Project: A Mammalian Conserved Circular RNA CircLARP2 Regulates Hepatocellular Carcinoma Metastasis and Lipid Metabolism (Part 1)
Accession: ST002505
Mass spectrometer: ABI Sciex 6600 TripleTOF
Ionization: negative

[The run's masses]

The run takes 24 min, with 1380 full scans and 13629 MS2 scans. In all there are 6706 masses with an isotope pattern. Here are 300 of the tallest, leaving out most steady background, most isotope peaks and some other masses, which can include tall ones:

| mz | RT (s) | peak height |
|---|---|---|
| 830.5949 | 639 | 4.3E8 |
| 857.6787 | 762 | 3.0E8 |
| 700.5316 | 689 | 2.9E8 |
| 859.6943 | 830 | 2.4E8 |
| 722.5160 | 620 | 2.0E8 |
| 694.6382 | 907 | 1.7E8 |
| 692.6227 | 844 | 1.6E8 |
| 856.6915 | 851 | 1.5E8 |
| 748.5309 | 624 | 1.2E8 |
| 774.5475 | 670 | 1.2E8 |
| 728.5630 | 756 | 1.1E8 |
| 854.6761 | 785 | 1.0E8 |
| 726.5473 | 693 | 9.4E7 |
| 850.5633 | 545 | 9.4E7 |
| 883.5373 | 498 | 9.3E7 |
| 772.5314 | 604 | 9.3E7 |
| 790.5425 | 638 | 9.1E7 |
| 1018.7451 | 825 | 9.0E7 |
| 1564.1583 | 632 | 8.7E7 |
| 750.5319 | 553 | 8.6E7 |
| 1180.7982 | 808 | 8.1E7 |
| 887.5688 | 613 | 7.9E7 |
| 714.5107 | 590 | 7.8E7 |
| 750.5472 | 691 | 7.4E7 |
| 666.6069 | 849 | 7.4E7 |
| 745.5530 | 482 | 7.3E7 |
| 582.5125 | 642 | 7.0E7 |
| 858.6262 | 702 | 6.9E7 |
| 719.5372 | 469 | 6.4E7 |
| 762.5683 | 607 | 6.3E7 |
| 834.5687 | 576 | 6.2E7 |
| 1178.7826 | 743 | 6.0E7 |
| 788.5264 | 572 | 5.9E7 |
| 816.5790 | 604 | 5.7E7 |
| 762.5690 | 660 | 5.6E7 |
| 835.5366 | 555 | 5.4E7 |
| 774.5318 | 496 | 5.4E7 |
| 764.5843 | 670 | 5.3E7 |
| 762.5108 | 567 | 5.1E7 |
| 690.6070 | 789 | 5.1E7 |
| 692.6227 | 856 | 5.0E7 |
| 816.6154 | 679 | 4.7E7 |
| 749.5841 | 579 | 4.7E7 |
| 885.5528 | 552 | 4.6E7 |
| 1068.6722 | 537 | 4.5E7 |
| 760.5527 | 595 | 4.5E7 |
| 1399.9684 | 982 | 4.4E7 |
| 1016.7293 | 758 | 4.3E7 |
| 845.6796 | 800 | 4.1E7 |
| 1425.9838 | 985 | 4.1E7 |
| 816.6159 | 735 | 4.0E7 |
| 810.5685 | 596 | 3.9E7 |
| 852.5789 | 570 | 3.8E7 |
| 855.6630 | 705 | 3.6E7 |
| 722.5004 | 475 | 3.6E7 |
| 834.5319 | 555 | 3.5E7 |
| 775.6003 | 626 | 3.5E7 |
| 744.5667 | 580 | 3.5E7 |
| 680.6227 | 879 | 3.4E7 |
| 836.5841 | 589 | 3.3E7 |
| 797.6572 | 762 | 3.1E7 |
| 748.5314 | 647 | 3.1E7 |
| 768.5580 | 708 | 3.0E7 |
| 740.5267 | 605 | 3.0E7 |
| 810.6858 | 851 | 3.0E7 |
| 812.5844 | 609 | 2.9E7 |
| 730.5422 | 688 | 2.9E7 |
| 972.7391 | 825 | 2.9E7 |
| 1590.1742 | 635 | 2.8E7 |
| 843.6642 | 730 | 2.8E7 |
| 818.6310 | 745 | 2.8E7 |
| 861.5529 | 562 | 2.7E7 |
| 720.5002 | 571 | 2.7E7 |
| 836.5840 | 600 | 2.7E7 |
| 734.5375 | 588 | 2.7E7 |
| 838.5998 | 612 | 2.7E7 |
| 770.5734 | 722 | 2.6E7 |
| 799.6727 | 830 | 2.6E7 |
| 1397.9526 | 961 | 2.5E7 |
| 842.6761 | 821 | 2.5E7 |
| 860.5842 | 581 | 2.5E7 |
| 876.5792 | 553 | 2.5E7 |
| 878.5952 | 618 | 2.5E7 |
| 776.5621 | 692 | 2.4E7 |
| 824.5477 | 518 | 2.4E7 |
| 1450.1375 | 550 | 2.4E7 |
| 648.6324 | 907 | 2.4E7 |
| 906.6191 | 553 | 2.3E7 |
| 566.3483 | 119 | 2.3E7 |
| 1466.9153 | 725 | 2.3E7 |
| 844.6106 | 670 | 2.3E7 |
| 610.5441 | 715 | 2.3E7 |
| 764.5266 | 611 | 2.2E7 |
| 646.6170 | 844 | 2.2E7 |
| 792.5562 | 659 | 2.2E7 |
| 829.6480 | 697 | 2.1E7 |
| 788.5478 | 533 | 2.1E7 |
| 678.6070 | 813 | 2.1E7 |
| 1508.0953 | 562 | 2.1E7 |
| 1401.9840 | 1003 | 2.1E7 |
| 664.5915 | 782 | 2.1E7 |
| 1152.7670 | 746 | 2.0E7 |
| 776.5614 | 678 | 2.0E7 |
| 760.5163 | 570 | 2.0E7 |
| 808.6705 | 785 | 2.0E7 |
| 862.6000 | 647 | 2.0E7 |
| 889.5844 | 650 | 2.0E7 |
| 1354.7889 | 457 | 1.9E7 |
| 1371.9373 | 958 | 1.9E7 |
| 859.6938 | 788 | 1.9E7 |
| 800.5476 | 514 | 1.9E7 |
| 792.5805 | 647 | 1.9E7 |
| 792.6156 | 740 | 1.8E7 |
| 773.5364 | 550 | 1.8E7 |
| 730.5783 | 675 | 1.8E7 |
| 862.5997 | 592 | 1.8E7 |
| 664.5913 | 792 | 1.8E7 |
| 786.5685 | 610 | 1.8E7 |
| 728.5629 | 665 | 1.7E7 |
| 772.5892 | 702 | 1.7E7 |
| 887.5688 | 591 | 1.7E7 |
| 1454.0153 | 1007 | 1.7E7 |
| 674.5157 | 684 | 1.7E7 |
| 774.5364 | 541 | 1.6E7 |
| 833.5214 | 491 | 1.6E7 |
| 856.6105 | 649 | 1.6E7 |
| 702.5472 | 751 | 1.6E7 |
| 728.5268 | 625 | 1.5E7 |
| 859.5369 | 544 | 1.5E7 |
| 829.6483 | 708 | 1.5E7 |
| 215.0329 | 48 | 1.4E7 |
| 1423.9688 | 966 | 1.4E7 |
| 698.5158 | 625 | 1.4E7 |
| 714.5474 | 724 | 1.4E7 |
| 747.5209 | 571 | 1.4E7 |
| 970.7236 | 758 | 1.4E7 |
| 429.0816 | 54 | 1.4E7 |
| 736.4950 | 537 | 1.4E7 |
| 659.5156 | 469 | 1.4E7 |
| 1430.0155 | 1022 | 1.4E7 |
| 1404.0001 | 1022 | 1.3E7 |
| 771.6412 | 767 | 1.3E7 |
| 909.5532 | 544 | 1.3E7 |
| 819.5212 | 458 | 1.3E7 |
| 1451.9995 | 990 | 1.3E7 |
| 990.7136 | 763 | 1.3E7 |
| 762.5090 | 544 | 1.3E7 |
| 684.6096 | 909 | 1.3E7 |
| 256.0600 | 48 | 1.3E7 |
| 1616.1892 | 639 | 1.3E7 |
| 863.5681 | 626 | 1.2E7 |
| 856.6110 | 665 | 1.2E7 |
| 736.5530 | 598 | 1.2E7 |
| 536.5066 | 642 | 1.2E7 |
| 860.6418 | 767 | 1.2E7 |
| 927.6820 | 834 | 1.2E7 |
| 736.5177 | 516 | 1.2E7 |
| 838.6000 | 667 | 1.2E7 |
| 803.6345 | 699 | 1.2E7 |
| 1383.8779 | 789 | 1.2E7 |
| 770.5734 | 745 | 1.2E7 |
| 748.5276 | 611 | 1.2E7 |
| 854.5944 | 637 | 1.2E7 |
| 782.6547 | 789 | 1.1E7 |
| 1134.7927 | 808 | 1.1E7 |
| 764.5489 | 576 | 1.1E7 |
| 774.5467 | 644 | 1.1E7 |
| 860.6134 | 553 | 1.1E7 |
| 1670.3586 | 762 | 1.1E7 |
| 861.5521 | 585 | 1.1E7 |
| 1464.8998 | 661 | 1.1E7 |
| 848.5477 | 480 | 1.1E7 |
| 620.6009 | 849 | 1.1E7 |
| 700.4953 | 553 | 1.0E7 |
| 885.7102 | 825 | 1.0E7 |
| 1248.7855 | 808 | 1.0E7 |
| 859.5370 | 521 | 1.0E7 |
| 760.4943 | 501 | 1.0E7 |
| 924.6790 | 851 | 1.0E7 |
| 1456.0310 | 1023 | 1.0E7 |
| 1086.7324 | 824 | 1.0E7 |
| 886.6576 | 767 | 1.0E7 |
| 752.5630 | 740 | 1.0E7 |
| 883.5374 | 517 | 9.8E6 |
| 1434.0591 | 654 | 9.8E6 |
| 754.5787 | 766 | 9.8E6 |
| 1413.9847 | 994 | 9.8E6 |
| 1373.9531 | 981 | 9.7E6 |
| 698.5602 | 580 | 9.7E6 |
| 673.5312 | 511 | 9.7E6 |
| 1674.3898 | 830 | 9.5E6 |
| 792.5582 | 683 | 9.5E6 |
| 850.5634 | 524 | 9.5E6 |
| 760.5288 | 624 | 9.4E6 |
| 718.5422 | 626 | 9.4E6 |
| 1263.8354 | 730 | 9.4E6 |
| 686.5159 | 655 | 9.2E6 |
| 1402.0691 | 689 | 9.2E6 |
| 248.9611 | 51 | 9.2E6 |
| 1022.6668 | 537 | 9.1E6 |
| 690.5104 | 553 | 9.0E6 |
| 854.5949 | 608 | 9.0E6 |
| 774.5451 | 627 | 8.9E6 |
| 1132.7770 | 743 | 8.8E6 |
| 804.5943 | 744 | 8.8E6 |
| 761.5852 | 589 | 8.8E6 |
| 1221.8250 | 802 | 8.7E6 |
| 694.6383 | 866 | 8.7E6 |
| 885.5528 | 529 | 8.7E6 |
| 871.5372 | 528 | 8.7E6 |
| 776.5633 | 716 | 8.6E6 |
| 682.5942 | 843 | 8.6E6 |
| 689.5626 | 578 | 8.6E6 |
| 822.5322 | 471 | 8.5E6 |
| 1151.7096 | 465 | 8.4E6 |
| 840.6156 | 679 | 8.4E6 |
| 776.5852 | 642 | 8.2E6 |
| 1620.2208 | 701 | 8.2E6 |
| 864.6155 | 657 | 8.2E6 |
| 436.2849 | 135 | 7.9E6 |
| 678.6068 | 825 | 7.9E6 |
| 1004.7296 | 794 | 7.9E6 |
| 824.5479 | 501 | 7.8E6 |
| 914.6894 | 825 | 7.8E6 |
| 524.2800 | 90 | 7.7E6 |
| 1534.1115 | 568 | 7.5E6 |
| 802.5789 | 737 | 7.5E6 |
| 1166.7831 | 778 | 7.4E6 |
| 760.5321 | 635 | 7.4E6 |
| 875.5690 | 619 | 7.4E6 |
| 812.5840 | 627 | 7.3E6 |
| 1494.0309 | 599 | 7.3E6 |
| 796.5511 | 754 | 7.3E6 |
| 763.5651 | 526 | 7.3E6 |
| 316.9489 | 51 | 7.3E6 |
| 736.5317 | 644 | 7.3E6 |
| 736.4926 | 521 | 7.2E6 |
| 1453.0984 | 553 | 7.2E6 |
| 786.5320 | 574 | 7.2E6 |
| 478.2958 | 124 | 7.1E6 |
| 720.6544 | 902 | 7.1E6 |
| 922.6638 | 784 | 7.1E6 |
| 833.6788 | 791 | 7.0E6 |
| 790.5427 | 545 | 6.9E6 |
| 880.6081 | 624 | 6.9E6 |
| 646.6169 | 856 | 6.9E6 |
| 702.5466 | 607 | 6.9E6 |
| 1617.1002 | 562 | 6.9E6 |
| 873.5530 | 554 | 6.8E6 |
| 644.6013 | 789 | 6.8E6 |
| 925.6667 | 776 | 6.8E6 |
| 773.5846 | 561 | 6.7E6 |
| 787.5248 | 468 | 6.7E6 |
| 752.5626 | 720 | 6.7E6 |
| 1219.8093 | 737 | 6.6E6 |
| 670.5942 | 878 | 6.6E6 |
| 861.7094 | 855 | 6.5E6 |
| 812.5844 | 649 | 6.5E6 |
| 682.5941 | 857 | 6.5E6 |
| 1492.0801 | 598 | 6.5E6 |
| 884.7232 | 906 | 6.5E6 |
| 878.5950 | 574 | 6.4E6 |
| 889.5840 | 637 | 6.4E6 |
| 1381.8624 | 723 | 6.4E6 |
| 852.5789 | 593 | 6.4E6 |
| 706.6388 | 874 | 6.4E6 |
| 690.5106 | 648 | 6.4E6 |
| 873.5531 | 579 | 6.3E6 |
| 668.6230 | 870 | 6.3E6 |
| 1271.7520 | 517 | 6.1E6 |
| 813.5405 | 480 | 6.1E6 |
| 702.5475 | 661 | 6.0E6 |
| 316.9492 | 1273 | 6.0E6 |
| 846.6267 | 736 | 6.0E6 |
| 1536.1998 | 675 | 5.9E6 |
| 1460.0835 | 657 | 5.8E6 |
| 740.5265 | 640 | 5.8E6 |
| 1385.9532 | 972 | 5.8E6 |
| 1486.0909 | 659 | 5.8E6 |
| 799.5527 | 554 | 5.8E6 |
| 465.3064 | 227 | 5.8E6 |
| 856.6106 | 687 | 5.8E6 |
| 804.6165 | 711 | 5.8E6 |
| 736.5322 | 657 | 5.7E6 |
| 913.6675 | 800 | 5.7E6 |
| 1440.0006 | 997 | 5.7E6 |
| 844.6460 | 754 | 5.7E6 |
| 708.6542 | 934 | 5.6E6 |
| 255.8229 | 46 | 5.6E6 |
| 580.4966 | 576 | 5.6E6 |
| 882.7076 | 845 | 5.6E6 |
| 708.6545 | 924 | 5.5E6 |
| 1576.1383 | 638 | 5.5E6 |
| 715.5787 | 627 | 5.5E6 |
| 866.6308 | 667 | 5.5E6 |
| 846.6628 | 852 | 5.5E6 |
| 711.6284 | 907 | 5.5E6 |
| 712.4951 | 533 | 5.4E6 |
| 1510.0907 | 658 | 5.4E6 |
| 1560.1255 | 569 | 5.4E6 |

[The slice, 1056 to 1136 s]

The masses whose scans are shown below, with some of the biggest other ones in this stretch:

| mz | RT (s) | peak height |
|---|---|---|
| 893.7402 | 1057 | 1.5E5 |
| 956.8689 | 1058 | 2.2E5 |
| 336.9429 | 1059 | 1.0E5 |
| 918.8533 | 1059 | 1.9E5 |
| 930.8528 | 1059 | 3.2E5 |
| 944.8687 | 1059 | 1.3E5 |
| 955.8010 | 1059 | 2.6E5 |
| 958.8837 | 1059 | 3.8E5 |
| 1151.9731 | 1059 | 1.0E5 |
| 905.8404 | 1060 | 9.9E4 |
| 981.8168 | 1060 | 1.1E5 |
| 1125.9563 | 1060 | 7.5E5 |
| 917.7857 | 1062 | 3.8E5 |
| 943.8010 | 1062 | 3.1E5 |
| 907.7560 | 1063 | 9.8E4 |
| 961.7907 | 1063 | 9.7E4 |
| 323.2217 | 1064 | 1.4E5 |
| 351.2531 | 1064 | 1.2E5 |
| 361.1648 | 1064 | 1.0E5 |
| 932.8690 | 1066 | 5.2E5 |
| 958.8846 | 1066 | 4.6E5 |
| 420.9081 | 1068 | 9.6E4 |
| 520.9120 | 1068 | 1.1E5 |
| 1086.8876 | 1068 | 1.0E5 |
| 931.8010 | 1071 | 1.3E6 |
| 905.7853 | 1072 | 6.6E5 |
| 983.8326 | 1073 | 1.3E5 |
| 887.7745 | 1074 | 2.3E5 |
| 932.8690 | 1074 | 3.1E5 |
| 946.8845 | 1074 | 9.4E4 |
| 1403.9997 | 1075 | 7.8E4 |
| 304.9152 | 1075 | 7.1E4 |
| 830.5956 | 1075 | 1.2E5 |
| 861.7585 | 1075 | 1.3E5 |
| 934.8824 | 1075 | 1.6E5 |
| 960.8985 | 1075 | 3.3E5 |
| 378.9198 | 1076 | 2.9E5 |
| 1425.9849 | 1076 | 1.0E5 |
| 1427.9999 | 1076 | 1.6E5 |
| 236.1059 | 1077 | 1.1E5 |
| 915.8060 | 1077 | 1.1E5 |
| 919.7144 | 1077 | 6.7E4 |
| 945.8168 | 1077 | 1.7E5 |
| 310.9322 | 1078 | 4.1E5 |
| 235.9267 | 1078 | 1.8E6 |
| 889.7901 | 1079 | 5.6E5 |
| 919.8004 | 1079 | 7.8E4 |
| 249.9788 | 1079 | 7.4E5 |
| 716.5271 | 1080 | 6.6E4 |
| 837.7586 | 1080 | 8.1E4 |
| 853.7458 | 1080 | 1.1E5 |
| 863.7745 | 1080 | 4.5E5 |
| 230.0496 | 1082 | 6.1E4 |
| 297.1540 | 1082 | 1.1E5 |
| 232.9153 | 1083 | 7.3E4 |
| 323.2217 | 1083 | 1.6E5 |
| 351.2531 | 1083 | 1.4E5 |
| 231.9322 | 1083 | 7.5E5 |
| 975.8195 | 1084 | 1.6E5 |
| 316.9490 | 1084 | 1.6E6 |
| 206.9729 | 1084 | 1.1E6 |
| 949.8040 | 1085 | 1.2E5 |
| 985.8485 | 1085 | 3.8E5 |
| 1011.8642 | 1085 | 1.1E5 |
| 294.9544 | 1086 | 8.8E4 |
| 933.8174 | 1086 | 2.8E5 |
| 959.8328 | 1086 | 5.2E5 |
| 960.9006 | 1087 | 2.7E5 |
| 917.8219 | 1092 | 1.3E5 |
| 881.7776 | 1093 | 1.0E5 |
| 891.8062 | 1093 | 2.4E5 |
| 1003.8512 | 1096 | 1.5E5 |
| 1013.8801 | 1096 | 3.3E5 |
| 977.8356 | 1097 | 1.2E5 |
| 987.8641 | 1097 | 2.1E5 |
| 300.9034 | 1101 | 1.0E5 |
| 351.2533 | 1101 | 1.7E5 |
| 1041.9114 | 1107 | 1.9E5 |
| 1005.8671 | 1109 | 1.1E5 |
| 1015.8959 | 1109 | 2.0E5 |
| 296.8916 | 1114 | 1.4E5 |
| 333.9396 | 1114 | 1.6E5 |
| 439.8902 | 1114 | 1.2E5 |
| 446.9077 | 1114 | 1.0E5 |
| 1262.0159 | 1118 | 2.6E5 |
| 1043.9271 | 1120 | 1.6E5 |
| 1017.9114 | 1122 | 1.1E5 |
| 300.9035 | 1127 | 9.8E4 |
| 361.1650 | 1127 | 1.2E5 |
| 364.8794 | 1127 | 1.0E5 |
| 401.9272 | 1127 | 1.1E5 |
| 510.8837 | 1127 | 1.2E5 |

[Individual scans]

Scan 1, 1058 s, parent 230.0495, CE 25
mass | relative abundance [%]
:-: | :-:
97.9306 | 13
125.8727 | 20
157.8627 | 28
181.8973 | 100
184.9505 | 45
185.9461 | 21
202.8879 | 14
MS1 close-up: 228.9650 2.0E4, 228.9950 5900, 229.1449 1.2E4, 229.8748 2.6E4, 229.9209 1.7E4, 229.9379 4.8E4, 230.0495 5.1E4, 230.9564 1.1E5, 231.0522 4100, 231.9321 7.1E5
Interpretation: Likely inorganic or metal-containing ion. The spectrum may be mixed.

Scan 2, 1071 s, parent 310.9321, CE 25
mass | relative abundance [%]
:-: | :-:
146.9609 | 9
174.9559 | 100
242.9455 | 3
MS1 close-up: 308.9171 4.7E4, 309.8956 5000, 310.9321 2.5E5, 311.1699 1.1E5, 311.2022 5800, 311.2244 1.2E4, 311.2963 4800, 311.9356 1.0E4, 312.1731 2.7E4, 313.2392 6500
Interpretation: Likely inorganic or metal-containing ion.

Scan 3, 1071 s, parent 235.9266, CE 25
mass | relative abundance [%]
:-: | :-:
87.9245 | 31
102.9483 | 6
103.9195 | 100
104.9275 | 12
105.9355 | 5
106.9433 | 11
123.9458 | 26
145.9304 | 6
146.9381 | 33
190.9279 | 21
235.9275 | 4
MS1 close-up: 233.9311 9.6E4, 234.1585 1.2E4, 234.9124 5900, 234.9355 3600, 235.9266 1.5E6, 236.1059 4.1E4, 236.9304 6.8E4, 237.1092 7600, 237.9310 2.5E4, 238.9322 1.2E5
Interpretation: Likely inorganic or metal-containing ion.

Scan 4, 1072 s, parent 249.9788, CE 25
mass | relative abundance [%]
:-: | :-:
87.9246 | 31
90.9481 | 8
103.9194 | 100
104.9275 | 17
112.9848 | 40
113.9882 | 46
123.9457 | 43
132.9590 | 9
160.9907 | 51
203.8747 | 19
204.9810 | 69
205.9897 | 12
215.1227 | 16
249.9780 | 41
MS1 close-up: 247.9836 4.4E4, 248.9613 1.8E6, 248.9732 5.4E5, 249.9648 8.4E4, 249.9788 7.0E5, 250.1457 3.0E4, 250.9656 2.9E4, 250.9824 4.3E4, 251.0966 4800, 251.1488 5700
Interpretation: Likely inorganic or metal-containing ion.

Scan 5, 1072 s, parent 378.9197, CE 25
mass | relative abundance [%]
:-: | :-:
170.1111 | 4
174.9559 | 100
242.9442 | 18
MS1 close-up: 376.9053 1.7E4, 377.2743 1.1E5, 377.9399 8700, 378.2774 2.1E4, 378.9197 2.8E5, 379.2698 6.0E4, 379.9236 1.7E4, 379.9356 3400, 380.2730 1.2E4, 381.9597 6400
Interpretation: Likely inorganic or metal-containing ion. A better scan would help confirm this.

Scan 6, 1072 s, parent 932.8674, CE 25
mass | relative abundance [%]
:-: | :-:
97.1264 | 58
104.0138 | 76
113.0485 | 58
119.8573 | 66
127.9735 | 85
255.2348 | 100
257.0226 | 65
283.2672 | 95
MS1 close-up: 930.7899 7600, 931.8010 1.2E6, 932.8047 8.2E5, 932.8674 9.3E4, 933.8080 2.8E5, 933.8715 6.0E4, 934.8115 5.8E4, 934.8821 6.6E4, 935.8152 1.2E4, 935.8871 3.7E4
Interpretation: Ion formula probably C59H114NO6-. A better scan would help confirm this. Some main peaks are unassigned, so the spectrum may be mixed. The spectrum may be mixed.

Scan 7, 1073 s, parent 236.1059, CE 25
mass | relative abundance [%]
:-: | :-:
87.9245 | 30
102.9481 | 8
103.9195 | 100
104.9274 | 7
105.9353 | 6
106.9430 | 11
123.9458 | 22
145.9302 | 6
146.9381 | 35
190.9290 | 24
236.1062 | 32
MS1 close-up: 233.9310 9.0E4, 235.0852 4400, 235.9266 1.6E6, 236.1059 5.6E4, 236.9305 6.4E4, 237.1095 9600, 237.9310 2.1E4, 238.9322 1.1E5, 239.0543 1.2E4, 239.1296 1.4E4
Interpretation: Likely inorganic or metal-containing ion. The spectrum may be mixed.

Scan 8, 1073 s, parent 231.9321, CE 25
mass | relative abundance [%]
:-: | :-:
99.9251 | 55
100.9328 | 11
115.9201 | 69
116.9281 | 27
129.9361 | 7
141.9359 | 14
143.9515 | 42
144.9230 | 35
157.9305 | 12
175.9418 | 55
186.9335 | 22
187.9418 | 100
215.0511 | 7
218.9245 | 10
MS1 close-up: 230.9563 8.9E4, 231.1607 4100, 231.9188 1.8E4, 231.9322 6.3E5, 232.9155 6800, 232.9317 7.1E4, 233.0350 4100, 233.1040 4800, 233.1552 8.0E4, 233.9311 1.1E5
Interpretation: Likely inorganic or metal-containing ion.

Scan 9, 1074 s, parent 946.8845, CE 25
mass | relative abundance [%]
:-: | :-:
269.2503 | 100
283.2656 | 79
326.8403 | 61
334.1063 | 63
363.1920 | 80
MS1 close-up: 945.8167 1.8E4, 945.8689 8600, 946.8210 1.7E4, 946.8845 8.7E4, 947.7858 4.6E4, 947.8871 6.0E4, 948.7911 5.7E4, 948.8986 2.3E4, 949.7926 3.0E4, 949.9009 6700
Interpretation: Composition C60H116NO6-; not identified further.

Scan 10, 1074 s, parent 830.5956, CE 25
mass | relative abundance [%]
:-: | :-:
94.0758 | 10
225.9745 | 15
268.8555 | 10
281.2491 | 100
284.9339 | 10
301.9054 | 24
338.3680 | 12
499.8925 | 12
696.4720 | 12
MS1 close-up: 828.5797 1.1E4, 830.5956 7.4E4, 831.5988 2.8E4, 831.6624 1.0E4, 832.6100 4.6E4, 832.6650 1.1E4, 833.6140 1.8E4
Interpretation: Likely the lipid PC 36:2 (C44H84NO8P, [M+HCOO]-).
Peak formulas, by exact mass:
281.2491 C18H33O2-

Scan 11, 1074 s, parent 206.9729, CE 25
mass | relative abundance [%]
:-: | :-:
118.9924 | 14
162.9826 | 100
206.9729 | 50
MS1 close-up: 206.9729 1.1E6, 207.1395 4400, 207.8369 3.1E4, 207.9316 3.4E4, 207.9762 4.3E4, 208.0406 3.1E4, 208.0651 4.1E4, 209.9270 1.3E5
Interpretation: Likely inorganic or metal-containing ion. A better scan would help confirm this.

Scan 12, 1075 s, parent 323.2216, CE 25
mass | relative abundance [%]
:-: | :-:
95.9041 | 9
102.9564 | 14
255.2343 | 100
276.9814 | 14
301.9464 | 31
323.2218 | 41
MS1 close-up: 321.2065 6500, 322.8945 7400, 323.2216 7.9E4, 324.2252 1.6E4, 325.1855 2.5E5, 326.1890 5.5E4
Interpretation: Ion formula probably C17H32NaO4-. This ion alone may not settle the call.
Peak formulas, by exact mass:
255.2343 C16H31O2-
323.2218 C17H32NaO4- precursor

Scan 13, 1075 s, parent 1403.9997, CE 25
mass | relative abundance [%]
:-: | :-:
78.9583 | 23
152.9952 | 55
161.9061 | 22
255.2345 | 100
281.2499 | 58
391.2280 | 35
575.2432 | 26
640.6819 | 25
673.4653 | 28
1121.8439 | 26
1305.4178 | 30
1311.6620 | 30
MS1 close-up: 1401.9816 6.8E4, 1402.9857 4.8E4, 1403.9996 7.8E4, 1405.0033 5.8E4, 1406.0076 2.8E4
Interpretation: Ion formula probably C77H145O17P2-.

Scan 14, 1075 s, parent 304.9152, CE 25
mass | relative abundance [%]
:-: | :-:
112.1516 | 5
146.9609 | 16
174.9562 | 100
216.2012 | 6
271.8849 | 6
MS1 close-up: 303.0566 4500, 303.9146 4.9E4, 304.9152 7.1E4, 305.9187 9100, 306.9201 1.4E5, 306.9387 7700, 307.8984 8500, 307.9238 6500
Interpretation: Likely inorganic or metal-containing ion.

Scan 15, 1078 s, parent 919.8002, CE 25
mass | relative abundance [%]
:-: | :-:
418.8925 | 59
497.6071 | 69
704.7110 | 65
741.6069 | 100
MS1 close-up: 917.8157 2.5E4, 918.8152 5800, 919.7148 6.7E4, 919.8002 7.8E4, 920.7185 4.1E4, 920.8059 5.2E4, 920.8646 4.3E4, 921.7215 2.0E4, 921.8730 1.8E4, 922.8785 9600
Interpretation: Ion formula probably C57H107O8-. Some main peaks are unassigned, so the spectrum may be mixed.

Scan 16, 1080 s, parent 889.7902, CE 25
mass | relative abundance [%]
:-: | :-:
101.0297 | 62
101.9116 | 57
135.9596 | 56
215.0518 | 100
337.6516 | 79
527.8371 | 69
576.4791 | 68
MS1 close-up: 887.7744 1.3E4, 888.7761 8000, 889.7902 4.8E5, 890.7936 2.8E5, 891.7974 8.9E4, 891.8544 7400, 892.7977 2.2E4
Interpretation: Ion formula probably C56H105O7-. Some main peaks are unassigned, so the spectrum may be mixed.

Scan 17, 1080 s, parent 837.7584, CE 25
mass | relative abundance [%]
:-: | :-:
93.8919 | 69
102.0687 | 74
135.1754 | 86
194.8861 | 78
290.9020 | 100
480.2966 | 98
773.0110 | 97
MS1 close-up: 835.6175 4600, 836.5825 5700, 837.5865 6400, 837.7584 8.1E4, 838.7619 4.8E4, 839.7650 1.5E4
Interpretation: Ion formula probably C52H101O7-. Some main peaks are unassigned, so the spectrum may be mixed.

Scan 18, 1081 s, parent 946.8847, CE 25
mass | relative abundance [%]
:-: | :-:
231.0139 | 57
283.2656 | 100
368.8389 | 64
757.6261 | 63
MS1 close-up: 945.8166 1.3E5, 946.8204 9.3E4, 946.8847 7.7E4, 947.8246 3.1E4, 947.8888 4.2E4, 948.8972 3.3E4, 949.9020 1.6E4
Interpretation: Composition C60H116NO6-; not identified further. Some main peaks are unassigned, so the spectrum may be mixed. The spectrum may be mixed.

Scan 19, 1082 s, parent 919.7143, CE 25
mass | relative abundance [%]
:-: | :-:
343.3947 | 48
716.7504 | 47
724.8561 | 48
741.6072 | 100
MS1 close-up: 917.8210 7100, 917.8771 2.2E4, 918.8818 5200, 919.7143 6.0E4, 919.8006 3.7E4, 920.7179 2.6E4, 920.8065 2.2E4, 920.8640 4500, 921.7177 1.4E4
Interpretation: Ion formula probably C50H100N2O10P-. This ion alone may not settle the call.

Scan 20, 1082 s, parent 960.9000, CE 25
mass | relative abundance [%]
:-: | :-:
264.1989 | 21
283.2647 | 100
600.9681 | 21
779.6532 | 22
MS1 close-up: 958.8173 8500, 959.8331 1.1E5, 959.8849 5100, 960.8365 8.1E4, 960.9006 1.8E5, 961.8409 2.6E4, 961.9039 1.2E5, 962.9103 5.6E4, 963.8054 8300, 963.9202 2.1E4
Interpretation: Composition C61H118NO6-; not identified further.
Peak formulas, by exact mass:
283.2647 C18H35O2-

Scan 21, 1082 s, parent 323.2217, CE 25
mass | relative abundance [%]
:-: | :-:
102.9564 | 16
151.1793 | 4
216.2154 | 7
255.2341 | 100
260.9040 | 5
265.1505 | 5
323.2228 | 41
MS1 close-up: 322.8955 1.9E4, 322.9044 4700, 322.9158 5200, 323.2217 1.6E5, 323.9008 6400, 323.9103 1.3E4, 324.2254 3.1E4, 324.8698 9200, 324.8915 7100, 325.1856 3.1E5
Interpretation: Ion formula probably C17H32NaO4-. This ion alone may not settle the call.
Peak formulas, by exact mass:
255.2341 C16H31O2-
323.2228 C17H32NaO4- precursor

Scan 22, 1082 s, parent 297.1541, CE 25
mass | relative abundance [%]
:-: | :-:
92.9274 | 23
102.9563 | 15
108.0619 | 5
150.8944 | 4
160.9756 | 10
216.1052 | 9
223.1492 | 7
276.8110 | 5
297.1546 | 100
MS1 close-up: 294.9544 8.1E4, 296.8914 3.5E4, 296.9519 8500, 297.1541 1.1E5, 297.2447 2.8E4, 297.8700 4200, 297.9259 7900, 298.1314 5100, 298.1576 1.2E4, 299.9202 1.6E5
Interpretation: Likely inorganic or metal-containing ion. A better scan would help confirm this.

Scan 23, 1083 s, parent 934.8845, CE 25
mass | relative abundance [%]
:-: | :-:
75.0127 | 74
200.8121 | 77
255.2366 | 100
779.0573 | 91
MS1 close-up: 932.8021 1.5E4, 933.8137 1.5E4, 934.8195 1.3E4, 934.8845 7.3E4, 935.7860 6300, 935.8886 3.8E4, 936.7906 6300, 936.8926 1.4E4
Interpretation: Ion formula probably C59H116NO6-. A better scan would help confirm this. Some main peaks are unassigned, so the spectrum may be mixed.

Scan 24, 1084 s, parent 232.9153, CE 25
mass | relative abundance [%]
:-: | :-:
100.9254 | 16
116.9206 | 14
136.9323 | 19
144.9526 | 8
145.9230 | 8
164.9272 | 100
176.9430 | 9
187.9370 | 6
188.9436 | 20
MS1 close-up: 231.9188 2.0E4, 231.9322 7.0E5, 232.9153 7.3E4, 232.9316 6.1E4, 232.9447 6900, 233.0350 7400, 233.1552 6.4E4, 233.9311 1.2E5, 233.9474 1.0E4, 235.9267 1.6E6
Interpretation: Likely inorganic or metal-containing ion. The spectrum may be mixed.

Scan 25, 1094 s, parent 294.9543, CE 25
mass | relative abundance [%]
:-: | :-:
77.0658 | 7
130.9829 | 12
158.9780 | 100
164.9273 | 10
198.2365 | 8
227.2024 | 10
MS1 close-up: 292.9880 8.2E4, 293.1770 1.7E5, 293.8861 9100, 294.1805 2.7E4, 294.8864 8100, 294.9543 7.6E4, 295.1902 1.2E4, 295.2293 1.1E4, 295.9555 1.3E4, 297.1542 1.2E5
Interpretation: Likely inorganic or metal-containing ion.

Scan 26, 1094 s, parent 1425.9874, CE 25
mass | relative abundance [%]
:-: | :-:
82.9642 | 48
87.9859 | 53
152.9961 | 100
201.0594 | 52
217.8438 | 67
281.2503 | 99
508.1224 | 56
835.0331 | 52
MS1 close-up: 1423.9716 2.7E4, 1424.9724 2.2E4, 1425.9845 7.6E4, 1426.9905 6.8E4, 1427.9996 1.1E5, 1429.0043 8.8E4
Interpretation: A weak lead: CL 70:5, C79H144O17P2, [M-H]-.

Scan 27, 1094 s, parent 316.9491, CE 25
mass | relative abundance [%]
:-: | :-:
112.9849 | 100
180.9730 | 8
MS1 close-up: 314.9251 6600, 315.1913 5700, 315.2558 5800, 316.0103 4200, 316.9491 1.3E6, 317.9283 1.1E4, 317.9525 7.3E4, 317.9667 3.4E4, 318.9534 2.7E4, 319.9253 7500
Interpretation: Probably not a sample metabolite as such: salt cluster ion, C5HO6F6Na2-.

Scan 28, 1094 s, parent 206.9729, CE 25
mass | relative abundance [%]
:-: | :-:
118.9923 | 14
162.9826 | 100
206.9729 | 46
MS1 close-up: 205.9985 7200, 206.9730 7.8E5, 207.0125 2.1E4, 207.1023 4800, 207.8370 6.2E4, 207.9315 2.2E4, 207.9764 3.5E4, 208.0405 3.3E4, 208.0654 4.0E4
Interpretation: Likely inorganic or metal-containing ion.

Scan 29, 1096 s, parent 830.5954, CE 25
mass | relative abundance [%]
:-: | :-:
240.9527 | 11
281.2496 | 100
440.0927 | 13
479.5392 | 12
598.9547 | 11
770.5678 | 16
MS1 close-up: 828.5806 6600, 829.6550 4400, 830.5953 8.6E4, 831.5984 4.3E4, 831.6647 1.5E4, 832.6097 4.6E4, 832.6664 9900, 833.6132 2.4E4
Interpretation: Likely the lipid PC 36:2 (C44H84NO8P, [M+HCOO]-).
Peak formulas, by exact mass:
281.2496 C18H33O2-

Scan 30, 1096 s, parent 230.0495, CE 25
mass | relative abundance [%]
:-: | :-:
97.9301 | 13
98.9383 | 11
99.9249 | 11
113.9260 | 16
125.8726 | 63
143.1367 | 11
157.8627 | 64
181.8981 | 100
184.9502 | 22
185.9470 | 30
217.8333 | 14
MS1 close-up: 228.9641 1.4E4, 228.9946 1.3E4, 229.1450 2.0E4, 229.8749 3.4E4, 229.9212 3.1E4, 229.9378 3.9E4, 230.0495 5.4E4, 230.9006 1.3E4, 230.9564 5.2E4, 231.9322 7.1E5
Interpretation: Likely inorganic or metal-containing ion. The spectrum may be mixed.

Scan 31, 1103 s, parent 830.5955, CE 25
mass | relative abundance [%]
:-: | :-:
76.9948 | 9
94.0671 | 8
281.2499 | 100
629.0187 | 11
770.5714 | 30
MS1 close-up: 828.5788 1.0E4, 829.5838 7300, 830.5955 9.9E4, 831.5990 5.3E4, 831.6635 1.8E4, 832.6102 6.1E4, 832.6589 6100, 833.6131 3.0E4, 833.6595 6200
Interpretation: The fragments point to phosphatidylcholine: PC 18:1_18:1, C44H84NO8P, [M+HCOO]-. Chain lengths come from the fragments; sn-positions and double-bond positions are open.
Peak formulas, by exact mass:
94.0671 C6H8N-
281.2499 C18H33O2-
770.5714 C43H81NO8P-

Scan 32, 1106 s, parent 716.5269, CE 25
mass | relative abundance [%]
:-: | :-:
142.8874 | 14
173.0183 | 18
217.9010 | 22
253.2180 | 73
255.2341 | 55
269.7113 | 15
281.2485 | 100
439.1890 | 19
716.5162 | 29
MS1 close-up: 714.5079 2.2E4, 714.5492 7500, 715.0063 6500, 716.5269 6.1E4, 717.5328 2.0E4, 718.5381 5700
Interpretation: C39H75NO8P-; most likely C39H76NO8P as [M-H]-. No structure assigned.
Peak formulas, by exact mass:
253.2180 C16H29O2-
255.2341 C16H31O2-
281.2485 C18H33O2-

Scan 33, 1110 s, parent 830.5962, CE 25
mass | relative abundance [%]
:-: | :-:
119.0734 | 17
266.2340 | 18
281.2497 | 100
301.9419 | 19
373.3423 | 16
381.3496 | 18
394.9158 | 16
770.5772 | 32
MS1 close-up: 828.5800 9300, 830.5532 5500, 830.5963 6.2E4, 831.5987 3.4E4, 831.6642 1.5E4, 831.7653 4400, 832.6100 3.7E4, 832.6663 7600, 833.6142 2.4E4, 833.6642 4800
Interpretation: Fragments are those of a phosphatidylcholine. Mass fits PC 18:1_18:1, C44H84NO8P, as [M+HCOO]-.
Peak formulas, by exact mass:
281.2497 C18H33O2-

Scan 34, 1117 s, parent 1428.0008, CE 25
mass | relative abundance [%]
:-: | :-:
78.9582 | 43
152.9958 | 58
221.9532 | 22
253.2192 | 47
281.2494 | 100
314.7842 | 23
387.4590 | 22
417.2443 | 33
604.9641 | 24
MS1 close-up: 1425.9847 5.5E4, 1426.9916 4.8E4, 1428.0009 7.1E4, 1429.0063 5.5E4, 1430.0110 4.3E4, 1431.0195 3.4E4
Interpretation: Ion formula probably C79H145O17P2-. A better scan would help confirm this.
Peak formulas, by exact mass:
152.9958 C3H6O5P-
281.2494 C18H33O2-
417.2443 C28H33O3-

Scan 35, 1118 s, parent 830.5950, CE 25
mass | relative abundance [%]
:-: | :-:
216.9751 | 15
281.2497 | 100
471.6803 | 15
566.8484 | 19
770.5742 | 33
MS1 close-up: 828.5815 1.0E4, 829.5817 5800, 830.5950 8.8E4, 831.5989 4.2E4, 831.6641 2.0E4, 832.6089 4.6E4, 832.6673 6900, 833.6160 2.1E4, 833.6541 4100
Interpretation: Level 3: PC 18:1_18:1 | C44H84NO8P | [M+HCOO]-. Double-bond positions are not determined.
Peak formulas, by exact mass:
281.2497 C18H33O2-
770.5742 C43H81NO8P-

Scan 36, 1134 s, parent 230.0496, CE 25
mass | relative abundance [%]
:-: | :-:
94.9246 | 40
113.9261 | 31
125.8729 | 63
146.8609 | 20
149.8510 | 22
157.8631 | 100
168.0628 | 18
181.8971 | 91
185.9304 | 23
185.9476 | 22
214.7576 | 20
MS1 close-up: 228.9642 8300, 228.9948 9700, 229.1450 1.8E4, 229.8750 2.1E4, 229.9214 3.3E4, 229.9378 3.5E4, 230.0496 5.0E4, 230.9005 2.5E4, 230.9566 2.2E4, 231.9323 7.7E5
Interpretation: Likely inorganic or metal-containing ion. The spectrum may be mixed.

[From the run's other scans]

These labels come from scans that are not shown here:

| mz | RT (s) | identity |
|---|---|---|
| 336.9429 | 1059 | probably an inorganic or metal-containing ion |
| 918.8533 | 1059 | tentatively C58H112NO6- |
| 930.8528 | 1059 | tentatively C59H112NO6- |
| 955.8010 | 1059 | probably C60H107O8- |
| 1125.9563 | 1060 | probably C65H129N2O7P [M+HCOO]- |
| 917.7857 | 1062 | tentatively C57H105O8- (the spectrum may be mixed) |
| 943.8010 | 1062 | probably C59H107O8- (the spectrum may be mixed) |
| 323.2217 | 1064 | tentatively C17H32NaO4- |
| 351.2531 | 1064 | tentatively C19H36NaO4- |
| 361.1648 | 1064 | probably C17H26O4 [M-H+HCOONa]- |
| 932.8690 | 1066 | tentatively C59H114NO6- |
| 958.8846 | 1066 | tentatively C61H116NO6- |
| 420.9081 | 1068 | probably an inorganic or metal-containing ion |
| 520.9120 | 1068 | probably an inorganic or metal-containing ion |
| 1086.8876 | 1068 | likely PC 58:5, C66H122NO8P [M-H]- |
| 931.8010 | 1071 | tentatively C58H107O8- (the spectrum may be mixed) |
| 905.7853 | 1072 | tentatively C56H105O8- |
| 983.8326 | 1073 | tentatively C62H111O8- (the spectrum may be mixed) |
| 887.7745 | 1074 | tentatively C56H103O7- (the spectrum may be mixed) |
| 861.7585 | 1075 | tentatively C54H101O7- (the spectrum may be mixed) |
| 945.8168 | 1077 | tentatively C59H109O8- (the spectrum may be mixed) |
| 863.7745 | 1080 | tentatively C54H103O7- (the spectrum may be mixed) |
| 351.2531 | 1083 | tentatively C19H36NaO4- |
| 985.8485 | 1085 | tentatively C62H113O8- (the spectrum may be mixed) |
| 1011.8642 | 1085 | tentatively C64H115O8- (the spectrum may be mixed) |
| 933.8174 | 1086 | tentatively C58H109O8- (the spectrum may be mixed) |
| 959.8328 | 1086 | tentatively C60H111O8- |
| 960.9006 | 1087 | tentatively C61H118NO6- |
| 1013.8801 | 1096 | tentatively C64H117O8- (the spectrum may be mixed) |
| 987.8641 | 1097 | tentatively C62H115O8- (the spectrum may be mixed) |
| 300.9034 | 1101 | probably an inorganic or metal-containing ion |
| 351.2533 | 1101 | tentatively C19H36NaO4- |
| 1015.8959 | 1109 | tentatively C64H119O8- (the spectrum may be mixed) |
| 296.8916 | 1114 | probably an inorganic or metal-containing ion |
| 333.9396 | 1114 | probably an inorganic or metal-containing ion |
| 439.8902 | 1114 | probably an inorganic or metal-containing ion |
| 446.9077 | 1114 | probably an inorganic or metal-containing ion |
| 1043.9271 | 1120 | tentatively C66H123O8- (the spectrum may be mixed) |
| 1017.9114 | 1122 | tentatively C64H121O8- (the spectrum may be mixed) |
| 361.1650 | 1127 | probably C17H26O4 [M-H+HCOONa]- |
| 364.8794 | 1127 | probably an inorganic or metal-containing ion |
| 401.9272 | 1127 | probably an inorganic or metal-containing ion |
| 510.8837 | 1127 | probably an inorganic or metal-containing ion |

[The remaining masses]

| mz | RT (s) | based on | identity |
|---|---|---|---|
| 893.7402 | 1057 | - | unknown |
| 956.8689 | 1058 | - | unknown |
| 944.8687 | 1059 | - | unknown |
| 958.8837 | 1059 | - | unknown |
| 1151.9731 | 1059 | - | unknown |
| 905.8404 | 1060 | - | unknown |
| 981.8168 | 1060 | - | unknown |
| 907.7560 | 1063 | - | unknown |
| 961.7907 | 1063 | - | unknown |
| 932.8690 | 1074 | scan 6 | tentatively C59H114NO6- (the spectrum may be mixed) |
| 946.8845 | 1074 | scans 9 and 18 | probably C60H116NO6- |
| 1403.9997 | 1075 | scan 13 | tentatively C77H145O17P2- |
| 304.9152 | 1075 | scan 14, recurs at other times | probably an inorganic or metal-containing ion (perhaps background, or a peak's tail) |
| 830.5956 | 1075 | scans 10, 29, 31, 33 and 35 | likely PC 36:2, C44H84NO8P [M+HCOO]- |
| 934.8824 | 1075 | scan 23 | tentatively C59H116NO6- (the spectrum may be mixed) |
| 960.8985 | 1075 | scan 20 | C61H118NO6- |
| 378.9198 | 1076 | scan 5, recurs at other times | probably an inorganic or metal-containing ion (perhaps background, or a peak's tail) |
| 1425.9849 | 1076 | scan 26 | tentatively CL 70:5, C79H144O17P2 [M-H]- |
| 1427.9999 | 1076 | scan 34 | tentatively C79H145O17P2- |
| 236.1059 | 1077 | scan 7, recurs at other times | probably an inorganic or metal-containing ion (perhaps background, or a peak's tail) |
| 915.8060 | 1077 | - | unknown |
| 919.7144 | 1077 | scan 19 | tentatively C50H100N2O10P- |
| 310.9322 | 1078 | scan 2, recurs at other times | probably an inorganic or metal-containing ion (perhaps background, or a peak's tail) |
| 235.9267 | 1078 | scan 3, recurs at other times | probably an inorganic or metal-containing ion (perhaps background, or a peak's tail) |
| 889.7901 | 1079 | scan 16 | tentatively C56H105O7- (the spectrum may be mixed) |
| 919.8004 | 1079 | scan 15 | tentatively C57H107O8- (the spectrum may be mixed) |
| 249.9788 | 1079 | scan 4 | probably an inorganic or metal-containing ion |
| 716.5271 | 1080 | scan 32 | probably C39H76NO8P [M-H]- |
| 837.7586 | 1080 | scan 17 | tentatively C52H101O7- (the spectrum may be mixed) |
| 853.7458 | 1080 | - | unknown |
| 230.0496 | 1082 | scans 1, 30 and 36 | probably an inorganic or metal-containing ion |
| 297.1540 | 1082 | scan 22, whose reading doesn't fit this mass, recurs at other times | unknown (perhaps background, or a peak's tail) |
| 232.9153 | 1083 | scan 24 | probably an inorganic or metal-containing ion |
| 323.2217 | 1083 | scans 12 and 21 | tentatively C17H32NaO4- |
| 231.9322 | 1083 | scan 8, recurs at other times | probably an inorganic or metal-containing ion (perhaps background, or a peak's tail) |
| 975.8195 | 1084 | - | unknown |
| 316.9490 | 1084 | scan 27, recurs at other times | probably a salt cluster ion (perhaps background, or a peak's tail) |
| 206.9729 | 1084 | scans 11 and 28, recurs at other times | probably an inorganic or metal-containing ion (perhaps background, or a peak's tail) |
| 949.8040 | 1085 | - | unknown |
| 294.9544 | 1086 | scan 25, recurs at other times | probably an inorganic or metal-containing ion (perhaps background, or a peak's tail) |
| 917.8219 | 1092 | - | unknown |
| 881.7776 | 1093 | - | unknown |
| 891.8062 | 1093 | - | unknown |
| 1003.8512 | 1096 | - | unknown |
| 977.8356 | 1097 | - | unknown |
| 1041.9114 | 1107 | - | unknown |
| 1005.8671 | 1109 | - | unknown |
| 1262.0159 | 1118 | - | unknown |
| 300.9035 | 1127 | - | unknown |